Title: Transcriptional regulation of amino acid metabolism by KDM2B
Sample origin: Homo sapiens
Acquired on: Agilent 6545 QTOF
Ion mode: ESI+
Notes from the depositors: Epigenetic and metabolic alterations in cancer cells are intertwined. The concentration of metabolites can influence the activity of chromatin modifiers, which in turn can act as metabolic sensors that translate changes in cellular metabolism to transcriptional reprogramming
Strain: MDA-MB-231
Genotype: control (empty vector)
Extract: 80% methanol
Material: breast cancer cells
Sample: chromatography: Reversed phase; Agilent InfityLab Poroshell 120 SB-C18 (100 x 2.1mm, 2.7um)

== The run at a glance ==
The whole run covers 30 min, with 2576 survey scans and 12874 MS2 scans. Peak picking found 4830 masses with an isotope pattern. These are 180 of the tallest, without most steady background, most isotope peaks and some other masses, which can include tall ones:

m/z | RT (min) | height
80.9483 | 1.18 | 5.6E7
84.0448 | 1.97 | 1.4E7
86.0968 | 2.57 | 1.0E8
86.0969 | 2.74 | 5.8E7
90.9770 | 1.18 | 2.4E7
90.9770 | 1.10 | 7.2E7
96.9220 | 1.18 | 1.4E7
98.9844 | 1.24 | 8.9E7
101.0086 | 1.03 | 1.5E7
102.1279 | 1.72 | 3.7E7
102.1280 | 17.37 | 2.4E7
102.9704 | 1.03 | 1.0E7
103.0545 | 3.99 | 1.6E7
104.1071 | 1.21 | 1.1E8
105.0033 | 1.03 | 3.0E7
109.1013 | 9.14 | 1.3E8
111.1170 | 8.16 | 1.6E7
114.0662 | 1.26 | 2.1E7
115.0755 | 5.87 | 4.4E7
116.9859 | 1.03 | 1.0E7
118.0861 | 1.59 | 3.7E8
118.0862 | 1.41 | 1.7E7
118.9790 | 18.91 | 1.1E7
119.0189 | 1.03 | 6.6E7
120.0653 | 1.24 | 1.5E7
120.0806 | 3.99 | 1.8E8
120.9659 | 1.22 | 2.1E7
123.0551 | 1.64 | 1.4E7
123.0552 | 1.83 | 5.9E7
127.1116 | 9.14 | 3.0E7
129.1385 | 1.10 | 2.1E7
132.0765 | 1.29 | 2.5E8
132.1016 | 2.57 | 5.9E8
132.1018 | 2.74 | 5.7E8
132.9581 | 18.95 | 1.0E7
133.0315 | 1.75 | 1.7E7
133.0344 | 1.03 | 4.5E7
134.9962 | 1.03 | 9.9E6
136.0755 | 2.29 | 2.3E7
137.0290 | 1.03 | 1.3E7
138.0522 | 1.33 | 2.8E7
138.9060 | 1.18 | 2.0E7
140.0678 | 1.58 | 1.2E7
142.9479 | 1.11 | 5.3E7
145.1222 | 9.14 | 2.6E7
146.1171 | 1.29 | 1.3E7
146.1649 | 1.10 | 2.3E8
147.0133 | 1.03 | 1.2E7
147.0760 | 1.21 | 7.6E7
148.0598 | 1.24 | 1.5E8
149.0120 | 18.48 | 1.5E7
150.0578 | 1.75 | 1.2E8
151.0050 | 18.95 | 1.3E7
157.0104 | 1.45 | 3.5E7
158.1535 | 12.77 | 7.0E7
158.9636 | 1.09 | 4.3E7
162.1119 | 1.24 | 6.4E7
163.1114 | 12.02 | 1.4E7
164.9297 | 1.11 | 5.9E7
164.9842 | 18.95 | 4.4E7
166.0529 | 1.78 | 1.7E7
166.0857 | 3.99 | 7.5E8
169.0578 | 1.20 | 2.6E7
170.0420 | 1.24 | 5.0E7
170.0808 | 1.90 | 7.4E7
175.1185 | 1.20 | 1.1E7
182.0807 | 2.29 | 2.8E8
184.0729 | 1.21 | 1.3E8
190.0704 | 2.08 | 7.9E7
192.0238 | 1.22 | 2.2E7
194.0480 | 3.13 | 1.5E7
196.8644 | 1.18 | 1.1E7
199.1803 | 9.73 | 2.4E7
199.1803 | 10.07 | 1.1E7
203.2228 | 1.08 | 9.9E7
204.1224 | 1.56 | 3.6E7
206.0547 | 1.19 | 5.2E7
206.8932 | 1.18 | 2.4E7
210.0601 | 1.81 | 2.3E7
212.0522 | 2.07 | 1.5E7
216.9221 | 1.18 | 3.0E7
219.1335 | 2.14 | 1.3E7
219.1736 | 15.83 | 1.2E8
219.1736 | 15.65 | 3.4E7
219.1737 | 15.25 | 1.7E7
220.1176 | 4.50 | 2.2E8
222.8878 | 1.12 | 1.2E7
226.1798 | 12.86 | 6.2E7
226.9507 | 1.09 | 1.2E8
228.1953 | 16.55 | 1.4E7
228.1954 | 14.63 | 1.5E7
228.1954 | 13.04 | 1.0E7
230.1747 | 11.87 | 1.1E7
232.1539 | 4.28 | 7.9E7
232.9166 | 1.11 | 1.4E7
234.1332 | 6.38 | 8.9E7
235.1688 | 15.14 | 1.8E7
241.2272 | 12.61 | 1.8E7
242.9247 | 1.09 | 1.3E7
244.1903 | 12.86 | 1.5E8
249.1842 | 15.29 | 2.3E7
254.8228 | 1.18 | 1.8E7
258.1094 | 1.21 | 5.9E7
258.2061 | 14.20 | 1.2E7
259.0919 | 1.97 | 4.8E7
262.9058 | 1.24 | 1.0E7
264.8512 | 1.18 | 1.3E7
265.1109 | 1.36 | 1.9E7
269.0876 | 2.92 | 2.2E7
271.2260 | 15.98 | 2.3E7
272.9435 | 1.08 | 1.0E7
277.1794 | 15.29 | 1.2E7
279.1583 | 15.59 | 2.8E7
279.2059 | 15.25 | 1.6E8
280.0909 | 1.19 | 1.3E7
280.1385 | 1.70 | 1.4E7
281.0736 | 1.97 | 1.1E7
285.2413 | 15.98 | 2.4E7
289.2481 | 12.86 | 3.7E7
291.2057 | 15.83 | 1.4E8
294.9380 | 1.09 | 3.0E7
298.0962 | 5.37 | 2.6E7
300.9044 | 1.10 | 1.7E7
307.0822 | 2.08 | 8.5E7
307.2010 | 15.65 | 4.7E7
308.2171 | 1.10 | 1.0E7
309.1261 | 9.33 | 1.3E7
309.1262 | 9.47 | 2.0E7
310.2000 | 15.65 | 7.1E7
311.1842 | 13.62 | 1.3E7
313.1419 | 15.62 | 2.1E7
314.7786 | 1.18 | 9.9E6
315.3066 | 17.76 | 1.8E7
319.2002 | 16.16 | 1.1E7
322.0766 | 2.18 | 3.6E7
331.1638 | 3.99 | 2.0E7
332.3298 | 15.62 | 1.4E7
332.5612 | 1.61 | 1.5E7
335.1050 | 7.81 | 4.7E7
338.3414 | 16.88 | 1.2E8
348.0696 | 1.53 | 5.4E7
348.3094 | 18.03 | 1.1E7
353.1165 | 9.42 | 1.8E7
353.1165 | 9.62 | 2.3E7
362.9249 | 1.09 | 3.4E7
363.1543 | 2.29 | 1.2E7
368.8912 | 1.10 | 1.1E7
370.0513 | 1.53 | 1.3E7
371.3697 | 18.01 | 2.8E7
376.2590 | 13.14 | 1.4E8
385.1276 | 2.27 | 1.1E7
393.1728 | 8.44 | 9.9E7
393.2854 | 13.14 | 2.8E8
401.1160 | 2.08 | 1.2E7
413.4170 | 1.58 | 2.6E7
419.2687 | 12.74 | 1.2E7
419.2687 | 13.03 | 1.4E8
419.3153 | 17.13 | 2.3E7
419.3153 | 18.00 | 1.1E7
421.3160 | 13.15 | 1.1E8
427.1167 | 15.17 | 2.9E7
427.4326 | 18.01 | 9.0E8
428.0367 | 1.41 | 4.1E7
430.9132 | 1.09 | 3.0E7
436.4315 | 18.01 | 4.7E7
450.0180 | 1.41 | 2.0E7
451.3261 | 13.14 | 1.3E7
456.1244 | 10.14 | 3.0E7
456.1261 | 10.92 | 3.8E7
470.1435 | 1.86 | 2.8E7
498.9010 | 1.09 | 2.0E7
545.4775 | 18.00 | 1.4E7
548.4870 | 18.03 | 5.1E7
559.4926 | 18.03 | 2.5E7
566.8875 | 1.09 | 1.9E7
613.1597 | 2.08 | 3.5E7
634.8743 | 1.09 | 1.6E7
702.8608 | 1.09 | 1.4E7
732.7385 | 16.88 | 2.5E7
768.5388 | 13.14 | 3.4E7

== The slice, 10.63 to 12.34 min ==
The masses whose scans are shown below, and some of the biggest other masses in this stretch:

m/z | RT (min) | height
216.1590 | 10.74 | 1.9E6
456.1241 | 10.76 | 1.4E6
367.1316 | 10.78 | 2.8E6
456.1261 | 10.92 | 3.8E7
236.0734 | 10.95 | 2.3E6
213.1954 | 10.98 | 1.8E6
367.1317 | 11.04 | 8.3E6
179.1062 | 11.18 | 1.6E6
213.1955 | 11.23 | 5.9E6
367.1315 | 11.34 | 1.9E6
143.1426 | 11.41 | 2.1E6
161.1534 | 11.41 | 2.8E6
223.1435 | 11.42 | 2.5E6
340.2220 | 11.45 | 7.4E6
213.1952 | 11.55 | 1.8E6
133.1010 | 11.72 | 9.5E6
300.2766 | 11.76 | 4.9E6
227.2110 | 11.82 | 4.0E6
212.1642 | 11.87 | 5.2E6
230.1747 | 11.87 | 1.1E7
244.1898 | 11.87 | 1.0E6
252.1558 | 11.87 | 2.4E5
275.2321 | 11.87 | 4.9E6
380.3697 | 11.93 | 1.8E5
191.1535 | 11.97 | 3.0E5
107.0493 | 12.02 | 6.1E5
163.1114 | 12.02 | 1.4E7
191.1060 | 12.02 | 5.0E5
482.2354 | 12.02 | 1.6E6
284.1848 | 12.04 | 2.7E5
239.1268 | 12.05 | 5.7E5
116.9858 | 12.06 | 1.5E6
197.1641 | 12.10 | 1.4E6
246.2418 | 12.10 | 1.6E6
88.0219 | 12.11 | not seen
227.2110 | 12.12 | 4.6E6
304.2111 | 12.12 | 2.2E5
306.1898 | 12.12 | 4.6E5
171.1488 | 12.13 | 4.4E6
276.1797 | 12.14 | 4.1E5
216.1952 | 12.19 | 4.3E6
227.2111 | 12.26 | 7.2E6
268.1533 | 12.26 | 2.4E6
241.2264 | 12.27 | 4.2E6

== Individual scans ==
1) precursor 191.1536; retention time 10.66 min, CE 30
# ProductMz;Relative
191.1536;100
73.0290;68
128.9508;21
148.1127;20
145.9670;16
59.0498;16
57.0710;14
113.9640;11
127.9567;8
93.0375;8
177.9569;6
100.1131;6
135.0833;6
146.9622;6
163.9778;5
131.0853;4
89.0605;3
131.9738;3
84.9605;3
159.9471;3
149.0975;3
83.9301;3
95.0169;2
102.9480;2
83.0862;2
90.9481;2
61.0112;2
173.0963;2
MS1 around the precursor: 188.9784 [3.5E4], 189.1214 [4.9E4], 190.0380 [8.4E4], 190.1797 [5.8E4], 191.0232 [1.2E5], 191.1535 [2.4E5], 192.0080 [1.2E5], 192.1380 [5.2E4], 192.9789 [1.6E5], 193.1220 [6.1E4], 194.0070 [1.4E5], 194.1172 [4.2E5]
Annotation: Low-mass fragments fit 148.1127 C10H14N+.

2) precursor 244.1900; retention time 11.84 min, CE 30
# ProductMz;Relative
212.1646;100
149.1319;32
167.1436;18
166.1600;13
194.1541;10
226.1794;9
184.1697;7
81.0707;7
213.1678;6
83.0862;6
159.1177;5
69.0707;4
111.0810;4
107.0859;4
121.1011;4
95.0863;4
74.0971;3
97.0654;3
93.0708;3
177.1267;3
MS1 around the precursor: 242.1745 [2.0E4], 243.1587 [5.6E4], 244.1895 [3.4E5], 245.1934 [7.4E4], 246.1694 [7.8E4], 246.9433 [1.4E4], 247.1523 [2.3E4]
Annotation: Ion C13H26NO3+, likely [M+H]+ of C13H25NO3; structure open.
Assigned peaks:
- 69.0707 = C5H9+
- 81.0707 = C6H9+
- 83.0862 = C6H11+
- 159.1177 = C12H15+
- 166.1600 = C11H20N+
- 167.1436 = C11H19O+
- 184.1697 = C11H22NO+
- 194.1541 = C12H20NO+
- 212.1646 = C12H22NO2+

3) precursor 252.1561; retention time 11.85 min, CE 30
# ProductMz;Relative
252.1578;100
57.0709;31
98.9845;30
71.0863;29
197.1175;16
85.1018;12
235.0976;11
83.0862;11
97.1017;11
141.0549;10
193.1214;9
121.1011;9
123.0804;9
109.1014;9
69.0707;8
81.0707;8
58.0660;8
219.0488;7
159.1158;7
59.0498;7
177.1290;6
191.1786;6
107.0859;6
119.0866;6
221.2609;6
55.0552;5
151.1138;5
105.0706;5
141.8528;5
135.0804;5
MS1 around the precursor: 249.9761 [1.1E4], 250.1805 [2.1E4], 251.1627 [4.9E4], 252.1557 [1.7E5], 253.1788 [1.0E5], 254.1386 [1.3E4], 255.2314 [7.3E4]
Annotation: Ion C12H23NNaO3+, likely [M+Na]+ of C12H23NO3; structure open. This ion alone may not settle the call.
Assigned peaks:
- 55.0552 = C4H7+
- 57.0709 = C4H9+
- 58.0660 = C3H8N+
- 59.0498 = C3H7O+
- 69.0707 = C5H9+
- 71.0863 = C5H11+
- 81.0707 = C6H9+
- 83.0862 = C6H11+
- 85.1018 = C6H13+
- 97.1017 = C7H13+
- 105.0706 = C8H9+
- 107.0859 = C8H11+
- 109.1014 = C8H13+
- 119.0866 = C9H11+
- 121.1011 = C9H13+
- 123.0804 = C8H11O+
- 135.0804 = C9H11O+
- 141.0549 = C7H9O3+
- 177.1290 = C12H17O+
- 193.1214 = C10H18NaO2+
- 197.1175 = C11H17O3+
- 252.1578 = C12H23NNaO3+ (precursor)

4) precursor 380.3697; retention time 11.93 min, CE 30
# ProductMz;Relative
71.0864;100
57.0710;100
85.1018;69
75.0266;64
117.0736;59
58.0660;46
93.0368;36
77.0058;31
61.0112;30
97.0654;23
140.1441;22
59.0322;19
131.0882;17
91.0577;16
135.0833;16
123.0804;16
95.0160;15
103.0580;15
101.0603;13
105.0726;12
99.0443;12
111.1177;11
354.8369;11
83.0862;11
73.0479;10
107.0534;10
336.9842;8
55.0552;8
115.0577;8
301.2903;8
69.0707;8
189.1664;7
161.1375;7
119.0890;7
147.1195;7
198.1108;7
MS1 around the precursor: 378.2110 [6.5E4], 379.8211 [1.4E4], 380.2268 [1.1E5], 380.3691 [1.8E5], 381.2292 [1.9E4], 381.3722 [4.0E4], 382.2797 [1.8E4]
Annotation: Low-mass fragments fit 140.1441 C9H18N+, 123.0804 C8H11O+, 111.1177 C8H15+, 101.0603 C5H9O2+, 99.0443 C5H7O2+, 97.0654 C6H9O+, 85.1018 C6H13+, 83.0862 C6H11+.

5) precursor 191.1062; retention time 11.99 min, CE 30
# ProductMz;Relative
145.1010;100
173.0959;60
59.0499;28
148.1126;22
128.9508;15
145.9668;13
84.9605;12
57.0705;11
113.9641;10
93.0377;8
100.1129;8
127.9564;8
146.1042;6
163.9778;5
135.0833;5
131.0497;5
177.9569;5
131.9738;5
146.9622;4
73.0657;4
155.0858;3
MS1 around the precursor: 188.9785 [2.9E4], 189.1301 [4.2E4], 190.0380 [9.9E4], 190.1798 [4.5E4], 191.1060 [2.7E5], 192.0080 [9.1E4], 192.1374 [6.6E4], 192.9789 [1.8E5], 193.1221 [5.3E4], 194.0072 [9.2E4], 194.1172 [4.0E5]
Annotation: Ion formula C12H15O2+; adduct and structure open.
Ranked candidates for C12H14O2 [M+H]+:
- Butylphthalide, CCCCC1OC(=O)c2ccccc21, p=0.35
- 3-propan-2-yl-3,4-dihydroisochromen-1-one, CC(C)C1Cc2ccccc2C(=O)O1, p=0.04
- 7-oxatetracyclo[6.5.0.02,6.04,9]trideca-10,12-dien-5-ol, OC1C2CC3C4C=CC=CC2C4OC13, p=0.03
- none of these, p=0.58
Assigned peaks:
- 57.0705 = C4H9+
- 59.0499 = C3H7O+
- 131.0497 = C9H7O+
- 145.1010 = C11H13+
- 173.0959 = C12H13O+

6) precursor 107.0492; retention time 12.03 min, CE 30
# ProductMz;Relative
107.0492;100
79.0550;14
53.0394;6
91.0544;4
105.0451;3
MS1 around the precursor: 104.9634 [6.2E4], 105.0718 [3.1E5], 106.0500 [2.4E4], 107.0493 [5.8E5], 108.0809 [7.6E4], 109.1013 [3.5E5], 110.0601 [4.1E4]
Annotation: Ion formula C7H7O+; adduct and structure open.
Assigned peaks:
- 53.0394 = C4H5+
- 79.0550 = C6H7+

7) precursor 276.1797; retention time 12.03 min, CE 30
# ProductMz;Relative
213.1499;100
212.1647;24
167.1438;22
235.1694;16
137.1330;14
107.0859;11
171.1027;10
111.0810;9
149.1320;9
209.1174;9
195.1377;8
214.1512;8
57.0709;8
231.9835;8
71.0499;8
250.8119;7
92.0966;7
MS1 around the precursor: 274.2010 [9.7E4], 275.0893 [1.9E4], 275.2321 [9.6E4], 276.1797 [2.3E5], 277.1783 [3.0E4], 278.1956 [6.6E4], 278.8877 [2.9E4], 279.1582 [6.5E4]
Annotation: Ion formula C13H26NO5+; adduct and structure open.
Assigned peaks:
- 57.0709 = C4H9+
- 71.0499 = C4H7O+
- 107.0859 = C8H11+
- 111.0810 = C7H11O+
- 137.1330 = C10H17+
- 149.1320 = C11H17+
- 167.1438 = C11H19O+
- 171.1027 = C9H15O3+
- 195.1377 = C12H19O2+
- 209.1174 = C12H17O3+
- 212.1647 = C12H22NO2+
- 213.1499 = C12H21O3+

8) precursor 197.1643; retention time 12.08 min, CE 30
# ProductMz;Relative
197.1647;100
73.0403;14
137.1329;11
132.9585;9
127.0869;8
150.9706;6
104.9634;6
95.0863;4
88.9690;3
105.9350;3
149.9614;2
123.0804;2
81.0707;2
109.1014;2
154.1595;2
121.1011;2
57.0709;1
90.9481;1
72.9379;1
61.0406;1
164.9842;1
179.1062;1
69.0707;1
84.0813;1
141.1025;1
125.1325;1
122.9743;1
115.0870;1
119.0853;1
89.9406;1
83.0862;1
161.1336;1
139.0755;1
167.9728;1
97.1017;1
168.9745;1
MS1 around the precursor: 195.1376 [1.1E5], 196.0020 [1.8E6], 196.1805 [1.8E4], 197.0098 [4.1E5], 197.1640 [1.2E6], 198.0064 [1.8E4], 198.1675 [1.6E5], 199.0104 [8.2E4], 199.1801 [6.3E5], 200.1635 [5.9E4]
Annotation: Ion C11H21N2O+, likely [M+H]+ of C11H20N2O; structure open.
Ranked candidates for C11H20N2O [M+H]+:
- CC(C)=CCCC(C)=CCNC(N)=O (in silico), p=0.06
- 7,7,9-trimethyl-1-oxa-3-azaspiro[4.5]dec-2-en-2-amine, CC1CC(C)(C)CC2(CN=C(N)O2)C1, p=0.05
- none of these, p=0.89
Assigned peaks:
- 57.0709 = C4H9+
- 69.0707 = C5H9+
- 73.0403 = C2H5N2O+
- 81.0707 = C6H9+
- 83.0862 = C6H11+
- 84.0813 = C5H10N+
- 95.0863 = C7H11+
- 97.1017 = C7H13+
- 109.1014 = C8H13+
- 115.0870 = C5H11N2O+
- 119.0853 = C9H11+
- 121.1011 = C9H13+
- 123.0804 = C8H11O+
- 125.1325 = C9H17+
- 127.0869 = C6H11N2O+
- 137.1329 = C10H17+
- 141.1025 = C7H13N2O+
- 154.1595 = C10H20N+
- 197.1647 = C11H21N2O+ (precursor)

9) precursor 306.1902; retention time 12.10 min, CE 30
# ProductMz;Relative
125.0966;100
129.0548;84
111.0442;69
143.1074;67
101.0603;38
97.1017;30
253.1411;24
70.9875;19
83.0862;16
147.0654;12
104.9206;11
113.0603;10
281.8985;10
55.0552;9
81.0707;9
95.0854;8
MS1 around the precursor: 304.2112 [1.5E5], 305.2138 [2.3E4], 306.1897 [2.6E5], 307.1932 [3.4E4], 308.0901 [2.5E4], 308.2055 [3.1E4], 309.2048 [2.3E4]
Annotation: Ion formula C14H28NO6+; adduct and structure open.
Assigned peaks:
- 55.0552 = C4H7+
- 81.0707 = C6H9+
- 83.0862 = C6H11+
- 95.0854 = C7H11+
- 97.1017 = C7H13+
- 101.0603 = C5H9O2+
- 111.0442 = C6H7O2+
- 113.0603 = C6H9O2+
- 125.0966 = C8H13O+
- 129.0548 = C6H9O3+
- 143.1074 = C8H15O2+
- 147.0654 = C6H11O4+

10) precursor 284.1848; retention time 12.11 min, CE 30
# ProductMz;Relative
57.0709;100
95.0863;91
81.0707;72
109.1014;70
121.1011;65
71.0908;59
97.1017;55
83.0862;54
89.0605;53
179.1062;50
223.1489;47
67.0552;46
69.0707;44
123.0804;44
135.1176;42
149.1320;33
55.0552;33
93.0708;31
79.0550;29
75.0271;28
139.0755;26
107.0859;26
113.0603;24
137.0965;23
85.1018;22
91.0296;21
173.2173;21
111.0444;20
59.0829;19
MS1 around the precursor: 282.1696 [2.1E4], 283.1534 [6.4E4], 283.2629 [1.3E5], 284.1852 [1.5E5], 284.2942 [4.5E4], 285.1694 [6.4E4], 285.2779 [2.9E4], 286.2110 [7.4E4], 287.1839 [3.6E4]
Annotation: Ion C15H26NO4+, likely [M+NH4]+ of C15H22O4; structure open.
Assigned peaks:
- 55.0552 = C4H7+
- 57.0709 = C4H9+
- 67.0552 = C5H7+
- 69.0707 = C5H9+
- 79.0550 = C6H7+
- 81.0707 = C6H9+
- 83.0862 = C6H11+
- 85.1018 = C6H13+
- 93.0708 = C7H9+
- 95.0863 = C7H11+
- 97.1017 = C7H13+
- 107.0859 = C8H11+
- 109.1014 = C8H13+
- 111.0444 = C6H7O2+
- 113.0603 = C6H9O2+
- 121.1011 = C9H13+
- 123.0804 = C8H11O+
- 135.1176 = C10H15+
- 137.0965 = C9H13O+
- 139.0755 = C8H11O2+
- 149.1320 = C11H17+

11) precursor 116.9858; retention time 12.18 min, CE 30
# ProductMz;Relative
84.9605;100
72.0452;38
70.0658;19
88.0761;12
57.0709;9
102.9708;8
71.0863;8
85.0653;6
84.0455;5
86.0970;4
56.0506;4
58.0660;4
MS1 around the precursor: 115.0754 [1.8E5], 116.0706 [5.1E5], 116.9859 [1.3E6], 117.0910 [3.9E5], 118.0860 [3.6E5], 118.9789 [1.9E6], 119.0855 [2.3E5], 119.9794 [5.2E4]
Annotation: Losses from the precursor: CH4O to 84.9605.

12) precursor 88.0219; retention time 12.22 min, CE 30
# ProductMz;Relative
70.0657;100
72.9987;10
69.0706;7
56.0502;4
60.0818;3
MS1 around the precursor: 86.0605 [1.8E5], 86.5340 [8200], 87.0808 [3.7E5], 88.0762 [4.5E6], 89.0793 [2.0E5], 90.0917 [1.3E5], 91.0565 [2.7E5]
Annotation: No confident match or formula.

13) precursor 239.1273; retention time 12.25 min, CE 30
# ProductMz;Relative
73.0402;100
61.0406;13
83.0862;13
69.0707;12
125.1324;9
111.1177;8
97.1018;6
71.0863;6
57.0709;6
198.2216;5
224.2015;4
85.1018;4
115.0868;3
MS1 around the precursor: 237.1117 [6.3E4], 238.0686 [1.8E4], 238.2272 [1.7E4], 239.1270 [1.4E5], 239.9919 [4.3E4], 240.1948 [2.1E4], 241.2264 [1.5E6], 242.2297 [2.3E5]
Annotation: Ion formula C13H19O4+; adduct and structure open. A better scan would help confirm this. Some main peaks are unassigned, so the spectrum may be mixed.

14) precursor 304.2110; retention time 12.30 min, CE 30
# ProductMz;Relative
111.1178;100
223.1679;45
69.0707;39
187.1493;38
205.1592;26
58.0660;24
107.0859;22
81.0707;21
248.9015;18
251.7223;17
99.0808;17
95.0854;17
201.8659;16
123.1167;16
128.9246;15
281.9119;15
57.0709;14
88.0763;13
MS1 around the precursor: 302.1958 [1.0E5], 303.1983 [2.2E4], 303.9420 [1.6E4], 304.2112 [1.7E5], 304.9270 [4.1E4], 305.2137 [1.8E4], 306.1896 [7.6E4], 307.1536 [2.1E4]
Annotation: Ion formula C15H30NO5+; adduct and structure open.
Assigned peaks:
- 57.0709 = C4H9+
- 69.0707 = C5H9+
- 81.0707 = C6H9+
- 95.0854 = C7H11+
- 99.0808 = C6H11O+
- 107.0859 = C8H11+
- 111.1178 = C8H15+
- 123.1167 = C9H15+
- 187.1493 = C14H19+
- 205.1592 = C14H21O+

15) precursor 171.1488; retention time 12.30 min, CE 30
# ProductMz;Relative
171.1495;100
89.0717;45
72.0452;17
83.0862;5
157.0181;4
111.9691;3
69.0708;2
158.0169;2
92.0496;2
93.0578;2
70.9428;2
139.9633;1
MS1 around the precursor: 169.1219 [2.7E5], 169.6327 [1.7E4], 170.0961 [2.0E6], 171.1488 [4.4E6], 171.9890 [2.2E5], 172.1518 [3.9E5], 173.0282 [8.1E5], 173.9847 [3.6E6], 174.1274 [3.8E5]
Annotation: Tentatively 3-Cyclohexyl-1,1-dimethylurea, CN(C)C(=O)NC1CCCCC1 (C9H18N2O, [M+H]+).
Ranked candidates for C9H18N2O [M+H]+:
- 3-Cyclohexyl-1,1-dimethylurea, CN(C)C(=O)NC1CCCCC1, p=0.64
- none of these, p=0.36
Assigned peaks:
- 69.0708 = C5H9+
- 72.0452 = C3H6NO+
- 83.0862 = C6H11+
- 89.0717 = C3H9N2O+
- 92.0496 = C6H6N+
- 171.1495 = C9H19N2O+ (precursor)

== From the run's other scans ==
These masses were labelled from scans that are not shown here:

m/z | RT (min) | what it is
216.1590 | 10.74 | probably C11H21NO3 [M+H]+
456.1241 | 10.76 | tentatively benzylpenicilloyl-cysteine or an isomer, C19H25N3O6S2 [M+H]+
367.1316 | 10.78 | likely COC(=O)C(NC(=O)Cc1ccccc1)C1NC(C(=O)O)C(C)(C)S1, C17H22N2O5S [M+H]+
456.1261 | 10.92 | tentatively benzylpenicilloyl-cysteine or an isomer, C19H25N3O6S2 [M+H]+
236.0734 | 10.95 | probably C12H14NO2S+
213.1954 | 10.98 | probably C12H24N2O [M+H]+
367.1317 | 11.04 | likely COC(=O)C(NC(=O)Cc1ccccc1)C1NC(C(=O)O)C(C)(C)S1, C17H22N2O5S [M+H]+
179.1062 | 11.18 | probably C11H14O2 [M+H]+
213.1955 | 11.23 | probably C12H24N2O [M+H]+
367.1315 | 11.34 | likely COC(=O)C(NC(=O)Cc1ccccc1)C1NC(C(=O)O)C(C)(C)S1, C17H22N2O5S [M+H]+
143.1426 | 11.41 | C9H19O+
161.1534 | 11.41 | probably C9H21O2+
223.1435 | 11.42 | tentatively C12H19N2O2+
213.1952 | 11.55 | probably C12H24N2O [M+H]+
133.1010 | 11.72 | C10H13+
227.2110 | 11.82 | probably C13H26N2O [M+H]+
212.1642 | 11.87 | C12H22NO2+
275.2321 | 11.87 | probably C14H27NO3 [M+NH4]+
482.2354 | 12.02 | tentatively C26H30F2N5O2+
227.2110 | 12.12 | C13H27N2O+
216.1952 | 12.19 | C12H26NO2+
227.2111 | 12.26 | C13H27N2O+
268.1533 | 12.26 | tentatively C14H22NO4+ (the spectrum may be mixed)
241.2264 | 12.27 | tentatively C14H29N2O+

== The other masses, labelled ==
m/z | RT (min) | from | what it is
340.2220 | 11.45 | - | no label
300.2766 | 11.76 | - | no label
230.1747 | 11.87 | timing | probably [M+H]+ of the molecule that gives 252.1558 (C12H23NO3)
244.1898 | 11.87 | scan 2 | probably C13H25NO3 [M+H]+
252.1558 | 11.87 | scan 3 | probably C12H23NO3 [M+Na]+
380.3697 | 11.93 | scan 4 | no label
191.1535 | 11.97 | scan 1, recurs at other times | no label (perhaps background, or a peak's tail)
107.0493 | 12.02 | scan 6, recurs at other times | C7H7O+ (perhaps background, or a peak's tail)
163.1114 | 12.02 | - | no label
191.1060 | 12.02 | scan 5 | C12H15O2+
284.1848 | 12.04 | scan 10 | probably C15H22O4 [M+NH4]+
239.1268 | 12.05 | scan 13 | probably C13H19O4+ (the spectrum may be mixed)
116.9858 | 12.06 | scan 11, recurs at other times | no label (perhaps background, or a peak's tail)
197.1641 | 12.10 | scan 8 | probably C11H20N2O [M+H]+
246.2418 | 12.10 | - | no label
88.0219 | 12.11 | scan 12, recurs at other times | no label (perhaps background, or a peak's tail)
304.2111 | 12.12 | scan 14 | C15H30NO5+
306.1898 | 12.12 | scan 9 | C14H28NO6+
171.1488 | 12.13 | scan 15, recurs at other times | tentatively 3-Cyclohexyl-1,1-dimethylurea, C9H18N2O [M+H]+ (perhaps background, or a peak's tail)
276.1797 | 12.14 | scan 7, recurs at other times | C13H26NO5+ (perhaps background, or a peak's tail)

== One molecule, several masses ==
- At 11.87 min, 2 masses probably come from one molecule, C12H23NO3: 252.1558 [M+Na]+ and 230.1747 [M+H]+.